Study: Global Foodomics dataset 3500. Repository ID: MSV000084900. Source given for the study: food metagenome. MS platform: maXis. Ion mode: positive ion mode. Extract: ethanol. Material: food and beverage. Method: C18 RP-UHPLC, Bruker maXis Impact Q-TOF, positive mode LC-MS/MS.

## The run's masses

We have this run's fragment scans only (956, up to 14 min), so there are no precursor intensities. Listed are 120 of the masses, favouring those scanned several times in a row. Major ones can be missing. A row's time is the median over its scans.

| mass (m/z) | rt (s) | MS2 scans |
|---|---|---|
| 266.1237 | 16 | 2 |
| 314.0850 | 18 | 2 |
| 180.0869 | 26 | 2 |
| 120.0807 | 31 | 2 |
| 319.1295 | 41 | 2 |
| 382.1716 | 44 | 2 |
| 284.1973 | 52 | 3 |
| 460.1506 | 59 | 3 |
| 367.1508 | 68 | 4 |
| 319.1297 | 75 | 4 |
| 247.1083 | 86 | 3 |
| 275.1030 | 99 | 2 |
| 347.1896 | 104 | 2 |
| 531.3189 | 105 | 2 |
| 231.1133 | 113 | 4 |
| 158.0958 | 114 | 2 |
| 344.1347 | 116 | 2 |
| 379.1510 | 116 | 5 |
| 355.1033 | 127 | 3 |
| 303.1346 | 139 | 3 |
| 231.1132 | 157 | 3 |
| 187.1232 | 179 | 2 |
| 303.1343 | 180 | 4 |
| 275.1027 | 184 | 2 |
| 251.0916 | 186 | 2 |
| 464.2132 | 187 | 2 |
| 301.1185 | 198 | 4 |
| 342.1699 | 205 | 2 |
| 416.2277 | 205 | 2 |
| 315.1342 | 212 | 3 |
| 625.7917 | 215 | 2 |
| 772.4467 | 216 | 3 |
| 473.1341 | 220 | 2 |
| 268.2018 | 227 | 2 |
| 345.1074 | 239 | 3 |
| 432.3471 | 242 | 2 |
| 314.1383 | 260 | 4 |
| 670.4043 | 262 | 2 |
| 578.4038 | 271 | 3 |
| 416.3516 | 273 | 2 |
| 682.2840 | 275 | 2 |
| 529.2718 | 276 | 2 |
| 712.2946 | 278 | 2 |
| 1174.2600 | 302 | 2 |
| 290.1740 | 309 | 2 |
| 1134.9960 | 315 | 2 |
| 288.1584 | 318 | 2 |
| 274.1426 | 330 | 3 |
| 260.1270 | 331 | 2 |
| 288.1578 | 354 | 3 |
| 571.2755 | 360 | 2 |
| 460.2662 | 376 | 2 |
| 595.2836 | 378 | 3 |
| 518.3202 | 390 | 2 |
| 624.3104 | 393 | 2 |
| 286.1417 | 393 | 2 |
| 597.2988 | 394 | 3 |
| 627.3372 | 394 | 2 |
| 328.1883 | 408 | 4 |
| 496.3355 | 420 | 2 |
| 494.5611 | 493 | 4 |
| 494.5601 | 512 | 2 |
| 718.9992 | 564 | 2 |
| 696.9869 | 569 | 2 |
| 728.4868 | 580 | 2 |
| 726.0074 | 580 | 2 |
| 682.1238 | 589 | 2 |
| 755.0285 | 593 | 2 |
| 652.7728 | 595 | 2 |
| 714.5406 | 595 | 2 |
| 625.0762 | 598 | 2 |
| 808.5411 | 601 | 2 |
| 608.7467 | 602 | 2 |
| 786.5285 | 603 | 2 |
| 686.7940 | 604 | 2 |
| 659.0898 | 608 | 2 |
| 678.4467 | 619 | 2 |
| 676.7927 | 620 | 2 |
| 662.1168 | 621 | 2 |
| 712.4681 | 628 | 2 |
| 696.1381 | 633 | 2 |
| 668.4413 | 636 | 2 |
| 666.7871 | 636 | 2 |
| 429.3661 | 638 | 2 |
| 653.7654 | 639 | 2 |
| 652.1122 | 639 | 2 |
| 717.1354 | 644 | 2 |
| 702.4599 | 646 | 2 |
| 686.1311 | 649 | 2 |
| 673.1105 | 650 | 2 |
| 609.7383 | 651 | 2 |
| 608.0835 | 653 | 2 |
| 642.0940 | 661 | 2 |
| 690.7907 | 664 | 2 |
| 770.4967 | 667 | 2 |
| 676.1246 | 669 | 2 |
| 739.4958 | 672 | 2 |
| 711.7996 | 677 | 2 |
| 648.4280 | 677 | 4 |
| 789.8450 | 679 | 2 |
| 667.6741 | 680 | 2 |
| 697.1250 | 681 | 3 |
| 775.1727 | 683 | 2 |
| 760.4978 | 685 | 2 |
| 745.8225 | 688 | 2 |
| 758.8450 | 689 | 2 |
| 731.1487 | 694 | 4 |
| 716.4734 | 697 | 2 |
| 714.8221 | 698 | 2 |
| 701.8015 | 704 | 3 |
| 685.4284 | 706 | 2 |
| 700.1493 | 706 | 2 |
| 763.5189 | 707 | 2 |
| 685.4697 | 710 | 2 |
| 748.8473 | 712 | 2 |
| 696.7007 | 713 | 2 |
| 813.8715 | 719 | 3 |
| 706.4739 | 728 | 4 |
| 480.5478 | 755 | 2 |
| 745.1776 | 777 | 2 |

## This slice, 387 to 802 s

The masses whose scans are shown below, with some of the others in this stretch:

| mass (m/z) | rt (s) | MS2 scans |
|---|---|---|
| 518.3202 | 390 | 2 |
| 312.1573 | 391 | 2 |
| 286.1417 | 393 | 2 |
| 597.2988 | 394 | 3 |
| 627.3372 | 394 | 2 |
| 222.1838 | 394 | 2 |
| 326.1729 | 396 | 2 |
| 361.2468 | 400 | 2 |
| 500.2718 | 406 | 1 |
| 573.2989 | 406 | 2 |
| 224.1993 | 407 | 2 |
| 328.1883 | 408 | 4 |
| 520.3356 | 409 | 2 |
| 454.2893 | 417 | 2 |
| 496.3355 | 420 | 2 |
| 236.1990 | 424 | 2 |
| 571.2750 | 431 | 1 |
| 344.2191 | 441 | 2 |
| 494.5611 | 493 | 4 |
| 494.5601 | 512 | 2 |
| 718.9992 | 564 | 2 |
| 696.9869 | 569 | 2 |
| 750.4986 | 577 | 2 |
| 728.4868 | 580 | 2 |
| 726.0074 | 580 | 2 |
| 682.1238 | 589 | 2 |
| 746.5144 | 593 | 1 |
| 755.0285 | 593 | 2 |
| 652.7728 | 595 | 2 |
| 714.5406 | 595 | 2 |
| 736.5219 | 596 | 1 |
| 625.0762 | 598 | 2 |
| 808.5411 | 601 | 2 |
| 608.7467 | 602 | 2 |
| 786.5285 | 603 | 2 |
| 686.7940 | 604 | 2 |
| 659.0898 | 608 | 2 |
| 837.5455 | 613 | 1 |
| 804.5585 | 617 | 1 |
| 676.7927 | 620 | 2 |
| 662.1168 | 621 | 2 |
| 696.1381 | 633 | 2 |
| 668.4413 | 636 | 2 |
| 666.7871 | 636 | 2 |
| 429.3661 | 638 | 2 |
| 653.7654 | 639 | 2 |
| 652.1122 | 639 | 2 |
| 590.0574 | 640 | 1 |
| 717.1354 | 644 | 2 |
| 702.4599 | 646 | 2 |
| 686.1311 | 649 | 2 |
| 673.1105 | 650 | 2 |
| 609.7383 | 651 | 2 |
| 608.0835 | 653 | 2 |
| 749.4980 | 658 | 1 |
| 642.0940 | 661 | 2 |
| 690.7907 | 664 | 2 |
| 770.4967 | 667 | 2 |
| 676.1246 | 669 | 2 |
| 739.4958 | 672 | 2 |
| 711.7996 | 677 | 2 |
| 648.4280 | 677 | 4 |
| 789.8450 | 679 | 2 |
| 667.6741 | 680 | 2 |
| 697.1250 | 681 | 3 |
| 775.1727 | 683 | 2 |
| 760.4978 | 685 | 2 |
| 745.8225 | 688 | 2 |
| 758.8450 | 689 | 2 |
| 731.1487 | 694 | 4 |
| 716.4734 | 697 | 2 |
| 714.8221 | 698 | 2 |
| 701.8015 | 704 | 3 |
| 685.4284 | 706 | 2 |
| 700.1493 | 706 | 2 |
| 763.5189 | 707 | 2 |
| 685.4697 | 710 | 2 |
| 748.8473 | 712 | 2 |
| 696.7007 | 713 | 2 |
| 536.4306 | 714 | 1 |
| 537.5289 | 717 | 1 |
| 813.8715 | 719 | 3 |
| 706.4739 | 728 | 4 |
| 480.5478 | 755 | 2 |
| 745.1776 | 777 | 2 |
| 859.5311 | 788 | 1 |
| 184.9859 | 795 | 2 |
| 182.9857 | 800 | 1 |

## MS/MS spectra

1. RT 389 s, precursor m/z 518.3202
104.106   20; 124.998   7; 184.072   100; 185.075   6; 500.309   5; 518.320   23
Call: Likely formula C26H48NO7P ([M+H]+, ion C26H49NO7P+). Confidence 0.89.
Fragment ions: 104.106 C5H14NO+; 124.998 C2H6O4P+; 184.072 C5H15NO4P+; 500.309 C26H47NO6P+ loss of H2O; 518.320 C26H49NO7P+ (precursor)

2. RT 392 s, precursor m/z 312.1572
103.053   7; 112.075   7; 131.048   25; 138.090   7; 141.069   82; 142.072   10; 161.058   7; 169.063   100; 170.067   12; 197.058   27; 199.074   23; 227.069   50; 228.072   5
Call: Best ion formula, uncertain: C19H22NO3+. A better scan would help confirm this. Confidence 0.89.
Fragment ions: 103.053 C8H7+; 112.075 C6H10NO+; 131.048 C9H7O+ loss of C10H15NO2; 138.090 C8H12NO+ loss of C11H10O2; 141.069 C11H9+ loss of C8H13NO3; 161.058 C10H9O2+ loss of C9H13NO; 169.063 C12H9O+ loss of C7H13NO2; 197.058 C13H9O2+ loss of C6H13NO; 199.074 C13H11O2+ loss of C6H11NO; 227.069 C14H11O3+ loss of C5H11N

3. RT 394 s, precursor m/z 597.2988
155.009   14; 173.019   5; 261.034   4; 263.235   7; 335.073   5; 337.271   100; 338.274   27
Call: A weak lead: LPI 18:2, C27H49O12P, [M+H]+. Confidence 0.67.
Fragment ions: 155.009 C3H8O5P+; 173.019 C3H10O6P+; 263.235 C18H31O+; 335.073 C9H20O11P+; 337.271 C21H37O3+

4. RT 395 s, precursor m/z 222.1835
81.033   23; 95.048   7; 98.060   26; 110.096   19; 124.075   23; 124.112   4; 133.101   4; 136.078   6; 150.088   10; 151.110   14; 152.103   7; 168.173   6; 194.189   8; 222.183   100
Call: Likely the lipid FA 10:2 amide of pyrrolidine (C14H23NO, [M+H]+). Confidence 0.81.
Fragment ions: 81.033 C5H5O+ loss of C9H19N; 95.048 C6H7O+ loss of C8H17N; 98.060 C5H8NO+ loss of C9H16; 110.096 C7H12N+ loss of C7H12O; 124.075 C7H10NO+ loss of C7H14; 124.112 C8H14N+ loss of C6H10O; 133.101 C10H13+ loss of C4H11NO; 151.110 C10H15O+ loss of C4H9N; 168.173 C11H22N+ loss of C3H2O; 194.189 C13H24N+ loss of CO; 222.183 C14H24NO+ (precursor)

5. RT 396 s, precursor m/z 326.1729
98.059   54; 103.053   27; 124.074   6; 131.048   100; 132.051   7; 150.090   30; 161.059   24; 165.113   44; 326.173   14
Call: Likely O=C(C=CC=CCCC=Cc1ccc2c(c1)OCO2)N1CCCC1 (C20H23NO3, [M+H]+). Confidence 0.71.
Fragment ions: 98.059 C5H8NO+; 103.053 C8H7+; 124.074 C7H10NO+; 131.048 C9H7O+ loss of C11H17NO2; 150.090 C9H12NO+ loss of C11H12O2; 161.059 C10H9O2+ loss of C10H15NO; 326.173 C20H24NO3+ (precursor)
Chance of each structure for C20H23NO3 [M+H]+: O=C(C=CC=CCCC=Cc1ccc2c(c1)OCO2)N1CCCC1 (0.71); none of these (0.29)

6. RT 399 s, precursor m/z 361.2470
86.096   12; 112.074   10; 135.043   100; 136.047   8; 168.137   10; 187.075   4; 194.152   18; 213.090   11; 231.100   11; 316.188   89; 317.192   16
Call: Likely formula C21H32N2O3 ([M+H]+, ion C21H33N2O3+). Confidence 0.75.
Fragment ions: 86.096 C5H12N+; 112.074 C6H10NO+; 135.043 C8H7O2+; 168.137 C10H18NO+ loss of C11H15NO2; 187.075 C12H11O2+ loss of C9H22N2O; 194.152 C12H20NO+ loss of C9H13NO2; 231.100 C14H15O3+ loss of C7H18N2; 316.188 C19H26NO3+ loss of C2H7N

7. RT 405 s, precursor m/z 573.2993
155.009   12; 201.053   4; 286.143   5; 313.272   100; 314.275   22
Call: Likely the lipid LPI 16:0 (C25H49O12P, [M+H]+). Confidence 0.73.
Fragment ions: 155.009 C3H8O5P+; 313.272 C19H37O3+

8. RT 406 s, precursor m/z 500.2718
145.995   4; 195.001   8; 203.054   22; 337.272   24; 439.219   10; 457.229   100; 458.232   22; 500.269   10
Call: Likely the lipid LPE 18:2 (C23H44NO7P, [M+Na]+). A better scan would help confirm this. Confidence 0.83.
Fragment ions: 439.219 C21H37NaO6P+ loss of C2H7NO; 457.229 C21H39NaO7P+ loss of C2H5N; 500.269 C23H44NNaO7P+ (precursor)

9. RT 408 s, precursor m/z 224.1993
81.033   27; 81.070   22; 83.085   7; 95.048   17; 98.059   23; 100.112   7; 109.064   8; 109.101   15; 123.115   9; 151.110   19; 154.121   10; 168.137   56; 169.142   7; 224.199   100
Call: Likely the lipid FA 10:2 amide of isobutylamine (C14H25NO, [M+H]+). Confidence 0.77.
Fragment ions: 81.033 C5H5O+ loss of C9H21N; 81.070 C6H9+ loss of C8H17NO; 83.085 C6H11+ loss of C8H15NO; 95.048 C6H7O+ loss of C8H19N; 98.059 C5H8NO+ loss of C9H18; 100.112 C6H14N+ loss of C8H12O; 109.064 C7H9O+ loss of C7H17N; 109.101 C8H13+ loss of C6H13NO; 123.115 C9H15+ loss of C5H11NO; 151.110 C10H15O+ loss of C4H11N; 154.121 C9H16NO+ loss of C5H10; 168.137 C10H18NO+ loss of C4H8; 224.199 C14H26NO+ (precursor)

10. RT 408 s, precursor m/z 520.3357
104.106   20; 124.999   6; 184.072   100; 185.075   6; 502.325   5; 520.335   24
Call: A weak lead: LPC 18:2, C26H50NO7P, [M+H]+. Confidence 0.67.
Fragment ions: 104.106 C5H14NO+; 124.999 C2H6O4P+; 184.072 C5H15NO4P+; 502.325 C26H49NO6P+ loss of H2O; 520.335 C26H51NO7P+ (precursor)

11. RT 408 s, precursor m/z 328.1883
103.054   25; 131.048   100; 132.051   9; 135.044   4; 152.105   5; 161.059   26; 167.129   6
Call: Composition C20H26NO3+; not identified further. Confidence 0.96. Likely class: Benzodioxoles. A better scan would help confirm this.
Fragment ions: 103.054 C8H7+; 131.048 C9H7O+ loss of C11H19NO2; 135.044 C8H7O2+ loss of C12H19NO; 152.105 C9H14NO+ loss of C11H12O2; 161.059 C10H9O2+ loss of C10H17NO

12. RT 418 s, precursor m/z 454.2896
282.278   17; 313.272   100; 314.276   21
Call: A weak lead: LPE 16:0, C21H44NO7P, [M+H]+. A better scan would help confirm this. Confidence 0.69.
Fragment ions: 282.278 C18H36NO+ loss of C3H9O6P; 313.272 C19H37O3+ loss of C2H8NO4P

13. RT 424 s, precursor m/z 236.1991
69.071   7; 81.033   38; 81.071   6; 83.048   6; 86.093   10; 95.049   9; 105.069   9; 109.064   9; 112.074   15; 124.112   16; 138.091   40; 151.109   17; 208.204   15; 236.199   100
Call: Likely the lipid FA 10:2 amide of piperidine (C15H25NO, [M+H]+). Confidence 0.71.
Fragment ions: 69.071 C5H9+ loss of C10H17NO; 81.033 C5H5O+ loss of C10H21N; 81.071 C6H9+ loss of C9H17NO; 83.048 C5H7O+ loss of C10H19N; 95.049 C6H7O+ loss of C9H19N; 105.069 C8H9+ loss of C7H17NO; 109.064 C7H9O+ loss of C8H17N; 112.074 C6H10NO+ loss of C9H16; 124.112 C8H14N+ loss of C7H12O; 138.091 C8H12NO+ loss of C7H14; 208.204 C14H26N+ loss of CO; 236.199 C15H26NO+ (precursor)

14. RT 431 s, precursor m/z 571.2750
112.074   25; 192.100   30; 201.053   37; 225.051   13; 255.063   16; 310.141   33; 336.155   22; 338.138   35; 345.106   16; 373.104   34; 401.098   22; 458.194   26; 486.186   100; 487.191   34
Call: Likely formula C34H38N2O6 ([M+H]+, ion C34H39N2O6+). Confidence 0.84. Likely class: Benzodioxoles. A better scan would help confirm this.
Fragment ions: 112.074 C6H10NO+; 192.100 C11H14NO2+; 201.053 C12H9O3+; 225.051 C9H9N2O5+; 338.138 C20H20NO4+; 345.106 C17H17N2O6+; 373.104 C23H17O5+ loss of C11H22N2O; 401.098 C24H17O6+ loss of C10H22N2; 458.194 C28H28NO5+ loss of C6H11NO; 486.186 C29H28NO6+ loss of C5H11N
Chance of each structure for C34H38N2O6 [M+H]+: O=C(C1C=CC(c2ccc3c(c2)OCO3)C(C=Cc2ccc3c(c2)OCO3)C1C(=O)N1CCCCC1)N1CCCCC1 (0.23); O=C(C1C=CC(c2ccc3c(c2)OCO3)C(C(=O)N2CCCCC2)C1C=Cc1ccc2c(c1)OCO2)N1CCCCC1 (0.10); Pipercyclobutanamide A(rel), O=C(C=CC1C(C=Cc2ccc3c(c2)OCO3)C(C(=O)N2CCCCC2)C1c1ccc2c(c1)OCO2)N1CCCCC1 (0.04); O=C(C=CC1C(c2ccc3c(c2)OCO3)C=CC(C(=O)N2CCCCC2)C1c1ccc2c(c1)OCO2)N1CCCCC1 (0.04); none of these (0.59)

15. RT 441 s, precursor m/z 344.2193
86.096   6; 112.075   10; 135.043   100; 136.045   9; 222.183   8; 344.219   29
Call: Likely Piperolein B, O=C(CCCCCCC=Cc1ccc2c(c1)OCO2)N1CCCCC1 (C21H29NO3, [M+H]+). Confidence 0.82.
Fragment ions: 86.096 C5H12N+; 112.075 C6H10NO+; 135.043 C8H7O2+; 222.183 C14H24NO+ loss of C7H6O2; 344.219 C21H30NO3+ (precursor)
Chance of each structure for C21H29NO3 [M+H]+: Piperolein B, O=C(CCCCCCC=Cc1ccc2c(c1)OCO2)N1CCCCC1 (0.82); none of these (0.18)

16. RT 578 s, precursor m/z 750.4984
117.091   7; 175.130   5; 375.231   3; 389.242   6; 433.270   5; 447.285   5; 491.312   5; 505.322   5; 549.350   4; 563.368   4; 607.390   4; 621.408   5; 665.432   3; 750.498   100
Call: Likely the lipid PC 34:6 (C42H72NO8P, [M+H]+). A better scan would help confirm this. Confidence 0.71.
Fragment ions: 117.091 C6H13O2+; 175.130 C9H19O3+; 433.270 C22H42O6P+; 447.285 C23H44O6P+; 491.312 C25H48O7P+; 505.322 C26H50O7P+; 549.350 C28H54O8P+; 563.368 C29H56O8P+ loss of C13H17N; 665.432 C41H62O5P+; 750.498 C42H73NO8P+ (precursor)

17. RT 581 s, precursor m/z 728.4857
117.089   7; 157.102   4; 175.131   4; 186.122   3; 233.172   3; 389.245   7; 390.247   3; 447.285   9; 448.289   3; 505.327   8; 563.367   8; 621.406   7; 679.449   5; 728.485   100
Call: Best ion formula, uncertain: C39H71NO9P+. A better scan would help confirm this. Confidence 0.68.
Fragment ions: 117.089 C6H13O2+; 157.102 C12H13+; 175.131 C9H19O3+; 233.172 C12H25O4+; 447.285 C23H44O6P+; 505.327 C26H50O7P+; 621.406 C32H62O9P+ loss of C7H9N; 728.485 C39H71NO9P+ (precursor)

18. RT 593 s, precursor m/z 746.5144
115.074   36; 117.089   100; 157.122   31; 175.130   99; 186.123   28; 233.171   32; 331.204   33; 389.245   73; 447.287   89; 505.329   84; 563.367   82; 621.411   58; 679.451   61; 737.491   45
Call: A weak lead: PE O-36:5, C41H74NO7P, [M+Na]+. This ion alone may not settle the call. Confidence 0.54.
Fragment ions: 115.074 C6H11O2+; 117.089 C6H13O2+; 157.122 C9H17O2+

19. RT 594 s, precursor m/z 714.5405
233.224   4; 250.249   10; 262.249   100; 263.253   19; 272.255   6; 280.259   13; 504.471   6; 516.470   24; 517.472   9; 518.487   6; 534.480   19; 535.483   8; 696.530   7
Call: A weak lead: HexCer 34:2;O3, C40H75NO9, [M+H]+. Confidence 0.52.
Fragment ions: 233.224 C17H29+; 250.249 C17H32N+; 262.249 C18H32N+; 272.255 C16H34NO2+; 280.259 C18H34NO+; 504.471 C33H62NO2+; 518.487 C34H64NO2+ loss of C6H12O7

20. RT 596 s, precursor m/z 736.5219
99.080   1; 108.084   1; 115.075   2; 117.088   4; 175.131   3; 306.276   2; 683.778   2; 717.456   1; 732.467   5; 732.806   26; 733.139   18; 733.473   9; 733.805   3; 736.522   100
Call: Appears at about the same time as scan 19, and together they fit one molecule, C40H75NO9, as [M+H]+ there and [M+Na]+ here. From this scan alone: Best ion formula, uncertain: C42H75NO7P+. A better scan would help confirm this.

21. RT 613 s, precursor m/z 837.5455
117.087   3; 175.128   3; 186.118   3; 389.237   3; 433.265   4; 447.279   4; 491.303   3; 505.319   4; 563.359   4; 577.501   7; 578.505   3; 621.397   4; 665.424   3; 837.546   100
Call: Likely formula C43H81O13P ([M+H]+, ion C43H82O13P+). Confidence 0.88. Likely class: Glycerophospholipids. A better scan would help confirm this.
Fragment ions: 563.359 C25H56O11P+; 621.397 C28H62O12P+; 665.424 C30H66O13P+ loss of C13H16; 837.546 C43H82O13P+ (precursor)

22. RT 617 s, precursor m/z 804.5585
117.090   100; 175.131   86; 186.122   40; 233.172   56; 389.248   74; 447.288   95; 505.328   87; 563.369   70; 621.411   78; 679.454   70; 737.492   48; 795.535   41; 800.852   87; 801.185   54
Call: A weak lead: PC 36:4, C44H80NO8P, [M+Na]+. A better scan would help confirm this. Confidence 0.51.
Fragment ions: 117.090 C6H13O2+; 175.131 C9H19O3+; 233.172 C12H25O4+

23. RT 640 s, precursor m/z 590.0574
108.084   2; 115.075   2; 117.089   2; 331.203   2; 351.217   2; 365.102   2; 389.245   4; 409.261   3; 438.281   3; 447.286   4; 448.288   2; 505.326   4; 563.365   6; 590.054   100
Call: Likely inorganic or metal-containing ion. A better scan would help confirm this. Confidence 0.70.

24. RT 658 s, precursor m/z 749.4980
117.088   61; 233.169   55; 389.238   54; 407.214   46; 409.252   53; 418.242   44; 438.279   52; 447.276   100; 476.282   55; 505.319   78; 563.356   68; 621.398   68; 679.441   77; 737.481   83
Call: Best ion formula, uncertain: C41H73NaO8P+. What was isolated is the M+2 isotope of that ion.

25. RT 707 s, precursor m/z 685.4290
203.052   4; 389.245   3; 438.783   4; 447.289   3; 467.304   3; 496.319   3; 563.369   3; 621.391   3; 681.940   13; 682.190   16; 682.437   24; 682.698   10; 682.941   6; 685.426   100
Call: Best ion formula, uncertain: C42H63NaO4P+. This ion alone may not settle the call.

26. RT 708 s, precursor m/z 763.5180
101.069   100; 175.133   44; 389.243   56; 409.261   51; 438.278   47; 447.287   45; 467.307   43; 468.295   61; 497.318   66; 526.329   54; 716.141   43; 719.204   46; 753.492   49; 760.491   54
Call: Best ion formula, uncertain: C42H77NaO8P+. This ion alone may not settle the call.

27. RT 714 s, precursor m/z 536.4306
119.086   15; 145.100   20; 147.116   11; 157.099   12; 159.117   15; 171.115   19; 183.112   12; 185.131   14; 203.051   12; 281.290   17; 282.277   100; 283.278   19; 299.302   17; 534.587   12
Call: Best ion formula, uncertain: C32H58NO5+. Confidence 0.54.
Fragment ions: 119.086 C9H11+; 145.100 C11H13+; 147.116 C11H15+; 157.099 C12H13+; 159.117 C12H15+; 171.115 C13H15+; 185.131 C14H17+; 282.277 C18H36NO+

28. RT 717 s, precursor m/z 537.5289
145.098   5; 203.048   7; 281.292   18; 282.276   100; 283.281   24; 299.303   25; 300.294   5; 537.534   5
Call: [M+H]+ of C34H68N2O2; a weak lead is N-[2-(hexadecanoylamino)ethyl]hexadecanamide, CCCCCCCCCCCCCCCC(=O)NCCNC(=O)CCCCCCCCCCCCCCC or something close to it. Confidence 0.66. Likely class: Fatty Acyls.
Fragment ions: 145.098 C6H13N2O2+; 281.292 C18H37N2+; 282.276 C18H36NO+; 299.303 C18H39N2O+; 537.534 C34H69N2O2+ (precursor)

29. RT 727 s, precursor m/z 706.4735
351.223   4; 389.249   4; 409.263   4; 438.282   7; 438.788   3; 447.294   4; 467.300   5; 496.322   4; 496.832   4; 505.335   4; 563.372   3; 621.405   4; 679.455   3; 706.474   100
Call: Best ion formula, uncertain: C40H69NO7P+. A better scan would help confirm this.

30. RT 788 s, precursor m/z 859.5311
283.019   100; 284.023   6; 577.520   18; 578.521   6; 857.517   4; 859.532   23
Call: A weak lead: PI 36:4, C45H79O13P, [M+H]+. A better scan would help confirm this. Confidence 0.51.
Fragment ions: 283.019 C8H12O9P+; 577.520 C37H69O4+; 859.532 C45H80O13P+ (precursor)

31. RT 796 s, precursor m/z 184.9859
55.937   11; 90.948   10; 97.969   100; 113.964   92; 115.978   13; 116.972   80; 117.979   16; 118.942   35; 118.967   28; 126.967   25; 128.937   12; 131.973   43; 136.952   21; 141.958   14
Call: Likely inorganic or metal-containing ion. Confidence 0.80.

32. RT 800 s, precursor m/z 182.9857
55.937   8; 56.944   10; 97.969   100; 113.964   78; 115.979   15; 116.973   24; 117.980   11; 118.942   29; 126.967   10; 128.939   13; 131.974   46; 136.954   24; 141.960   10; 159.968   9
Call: Likely inorganic or metal-containing ion. Confidence 0.80.

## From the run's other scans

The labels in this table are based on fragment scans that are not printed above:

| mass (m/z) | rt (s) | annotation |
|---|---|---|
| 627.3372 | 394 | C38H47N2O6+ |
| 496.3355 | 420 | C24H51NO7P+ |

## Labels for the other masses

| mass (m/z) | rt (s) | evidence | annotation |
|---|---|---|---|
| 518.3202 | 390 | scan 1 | probably C26H48NO7P [M+H]+ |
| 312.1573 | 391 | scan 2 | tentatively C19H22NO3+ |
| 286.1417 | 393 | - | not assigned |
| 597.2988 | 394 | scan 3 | tentatively LPI 18:2, C27H49O12P [M+H]+ |
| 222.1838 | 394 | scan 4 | likely FA 10:2 amide of pyrrolidine, C14H23NO [M+H]+ |
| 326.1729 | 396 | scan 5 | likely O=C(C=CC=CCCC=Cc1ccc2c(c1)OCO2)N1CCCC1, C20H23NO3 [M+H]+ |
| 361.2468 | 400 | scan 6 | probably C21H32N2O3 [M+H]+ |
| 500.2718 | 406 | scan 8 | likely LPE 18:2, C23H44NO7P [M+Na]+ |
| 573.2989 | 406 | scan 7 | likely LPI 16:0, C25H49O12P [M+H]+ |
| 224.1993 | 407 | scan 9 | likely FA 10:2 amide of isobutylamine, C14H25NO [M+H]+ |
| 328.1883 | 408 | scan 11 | probably C20H26NO3+ |
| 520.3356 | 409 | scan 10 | tentatively LPC 18:2, C26H50NO7P [M+H]+ |
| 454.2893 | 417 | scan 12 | tentatively LPE 16:0, C21H44NO7P [M+H]+ |
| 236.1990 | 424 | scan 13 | likely FA 10:2 amide of piperidine, C15H25NO [M+H]+ |
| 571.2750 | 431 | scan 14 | probably C34H38N2O6 [M+H]+ |
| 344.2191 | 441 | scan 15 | likely Piperolein B, C21H29NO3 [M+H]+ |
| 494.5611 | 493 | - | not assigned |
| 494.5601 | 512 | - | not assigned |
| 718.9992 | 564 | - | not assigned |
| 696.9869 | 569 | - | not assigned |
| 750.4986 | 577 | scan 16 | likely PC 34:6, C42H72NO8P [M+H]+ |
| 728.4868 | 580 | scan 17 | tentatively C39H71NO9P+ |
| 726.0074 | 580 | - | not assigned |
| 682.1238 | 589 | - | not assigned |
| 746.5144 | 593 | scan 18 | tentatively PE O-36:5, C41H74NO7P [M+Na]+ |
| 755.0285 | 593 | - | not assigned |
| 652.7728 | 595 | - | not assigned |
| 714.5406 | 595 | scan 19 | tentatively HexCer 34:2;O3, C40H75NO9 [M+H]+ |
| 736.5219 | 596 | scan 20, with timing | tentatively C42H75NO7P+, though it may just be [M+Na]+ of the molecule that gives 714.5406 (tentatively HexCer 34:2;O3) |
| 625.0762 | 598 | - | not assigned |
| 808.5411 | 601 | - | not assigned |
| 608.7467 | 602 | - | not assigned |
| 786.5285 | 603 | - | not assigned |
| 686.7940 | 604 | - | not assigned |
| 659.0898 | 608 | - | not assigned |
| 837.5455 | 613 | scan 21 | probably C43H81O13P [M+H]+ |
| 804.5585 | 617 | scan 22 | tentatively PC 36:4, C44H80NO8P [M+Na]+ |
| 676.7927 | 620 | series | likely a PEG-type polymer or detergent, in a series with steps of C2H4O |
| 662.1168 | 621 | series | likely a PEG-type polymer or detergent, in a series with steps of C2H4O |
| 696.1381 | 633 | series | likely a PEG-type polymer or detergent, in a series with steps of C2H4O |
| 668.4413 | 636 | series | likely a PEG-type polymer or detergent, in a series with steps of C2H4O |
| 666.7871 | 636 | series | likely a PEG-type polymer or detergent, in a series with steps of C2H4O |
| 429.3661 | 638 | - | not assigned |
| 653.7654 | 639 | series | likely a PEG-type polymer or detergent, in a series with steps of C2H4O |
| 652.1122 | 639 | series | likely a PEG-type polymer or detergent, in a series with steps of C2H4O |
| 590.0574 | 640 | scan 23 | probably an inorganic or metal-containing ion |
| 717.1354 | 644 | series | likely a PEG-type polymer or detergent, in a series with steps of C2H4O |
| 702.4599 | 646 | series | likely a PEG-type polymer or detergent, in a series with steps of C2H4O |
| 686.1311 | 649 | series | likely a PEG-type polymer or detergent, in a series with steps of C2H4O |
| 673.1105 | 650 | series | likely a PEG-type polymer or detergent, in a series with steps of C2H4O |
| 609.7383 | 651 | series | likely a PEG-type polymer or detergent, in a series with steps of C2H4O |
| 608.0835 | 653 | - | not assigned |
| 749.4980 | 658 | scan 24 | perhaps an isotope peak of C41H73NaO8P+, in a PEG-type series, so probably a contaminant |
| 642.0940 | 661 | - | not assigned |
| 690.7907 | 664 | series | likely a PEG-type polymer or detergent, in a series with steps of C2H4O |
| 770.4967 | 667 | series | likely a PEG-type polymer or detergent, in a series with steps of C2H4O |
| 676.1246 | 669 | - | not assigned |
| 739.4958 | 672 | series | likely a PEG-type polymer or detergent, in a series with steps of C2H4O |
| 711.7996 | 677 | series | likely a PEG-type polymer or detergent, in a series with steps of C2H4O |
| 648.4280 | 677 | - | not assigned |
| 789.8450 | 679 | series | likely a PEG-type polymer or detergent, in a series with steps of C2H4O |
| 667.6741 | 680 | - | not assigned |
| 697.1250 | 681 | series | likely a PEG-type polymer or detergent, in a series with steps of C2H4O |
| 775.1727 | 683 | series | likely a PEG-type polymer or detergent, in a series with steps of C2H4O |
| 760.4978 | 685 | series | likely a PEG-type polymer or detergent, in a series with steps of C2H4O |
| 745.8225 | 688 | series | likely a PEG-type polymer or detergent, in a series with steps of C2H4O |
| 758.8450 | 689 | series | likely a PEG-type polymer or detergent, in a series with steps of C2H4O |
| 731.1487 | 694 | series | likely a PEG-type polymer or detergent, in a series with steps of C2H4O |
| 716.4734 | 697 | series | likely a PEG-type polymer or detergent, in a series with steps of C2H4O |
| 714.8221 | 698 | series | likely a PEG-type polymer or detergent, in a series with steps of C2H4O |
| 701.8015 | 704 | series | likely a PEG-type polymer or detergent, in a series with steps of C2H4O |
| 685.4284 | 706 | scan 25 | tentatively C42H63NaO4P+ |
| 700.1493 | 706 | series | likely a PEG-type polymer or detergent, in a series with steps of C2H4O |
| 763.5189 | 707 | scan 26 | tentatively C42H77NaO8P+, in a PEG-type series, so probably a contaminant |
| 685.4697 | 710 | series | likely a PEG-type polymer or detergent, in a series with steps of C2H4O |
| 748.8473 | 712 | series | likely a PEG-type polymer or detergent, in a series with steps of C2H4O |
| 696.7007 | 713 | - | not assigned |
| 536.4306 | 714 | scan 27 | tentatively C32H58NO5+ |
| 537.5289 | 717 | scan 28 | tentatively N-[2-(hexadecanoylamino)ethyl]hexadecanamide or an isomer, C34H68N2O2 [M+H]+, usually a lab contaminant |
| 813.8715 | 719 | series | likely a PEG-type polymer or detergent, in a series with steps of C2H4O |
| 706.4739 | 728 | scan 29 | tentatively C40H69NO7P+, in a PEG-type series, so probably a contaminant |
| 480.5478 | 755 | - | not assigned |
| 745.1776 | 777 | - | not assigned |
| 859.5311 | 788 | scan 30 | tentatively PI 36:4, C45H79O13P [M+H]+ |
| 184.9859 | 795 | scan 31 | probably an inorganic or metal-containing ion |
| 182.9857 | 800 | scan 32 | probably an inorganic or metal-containing ion |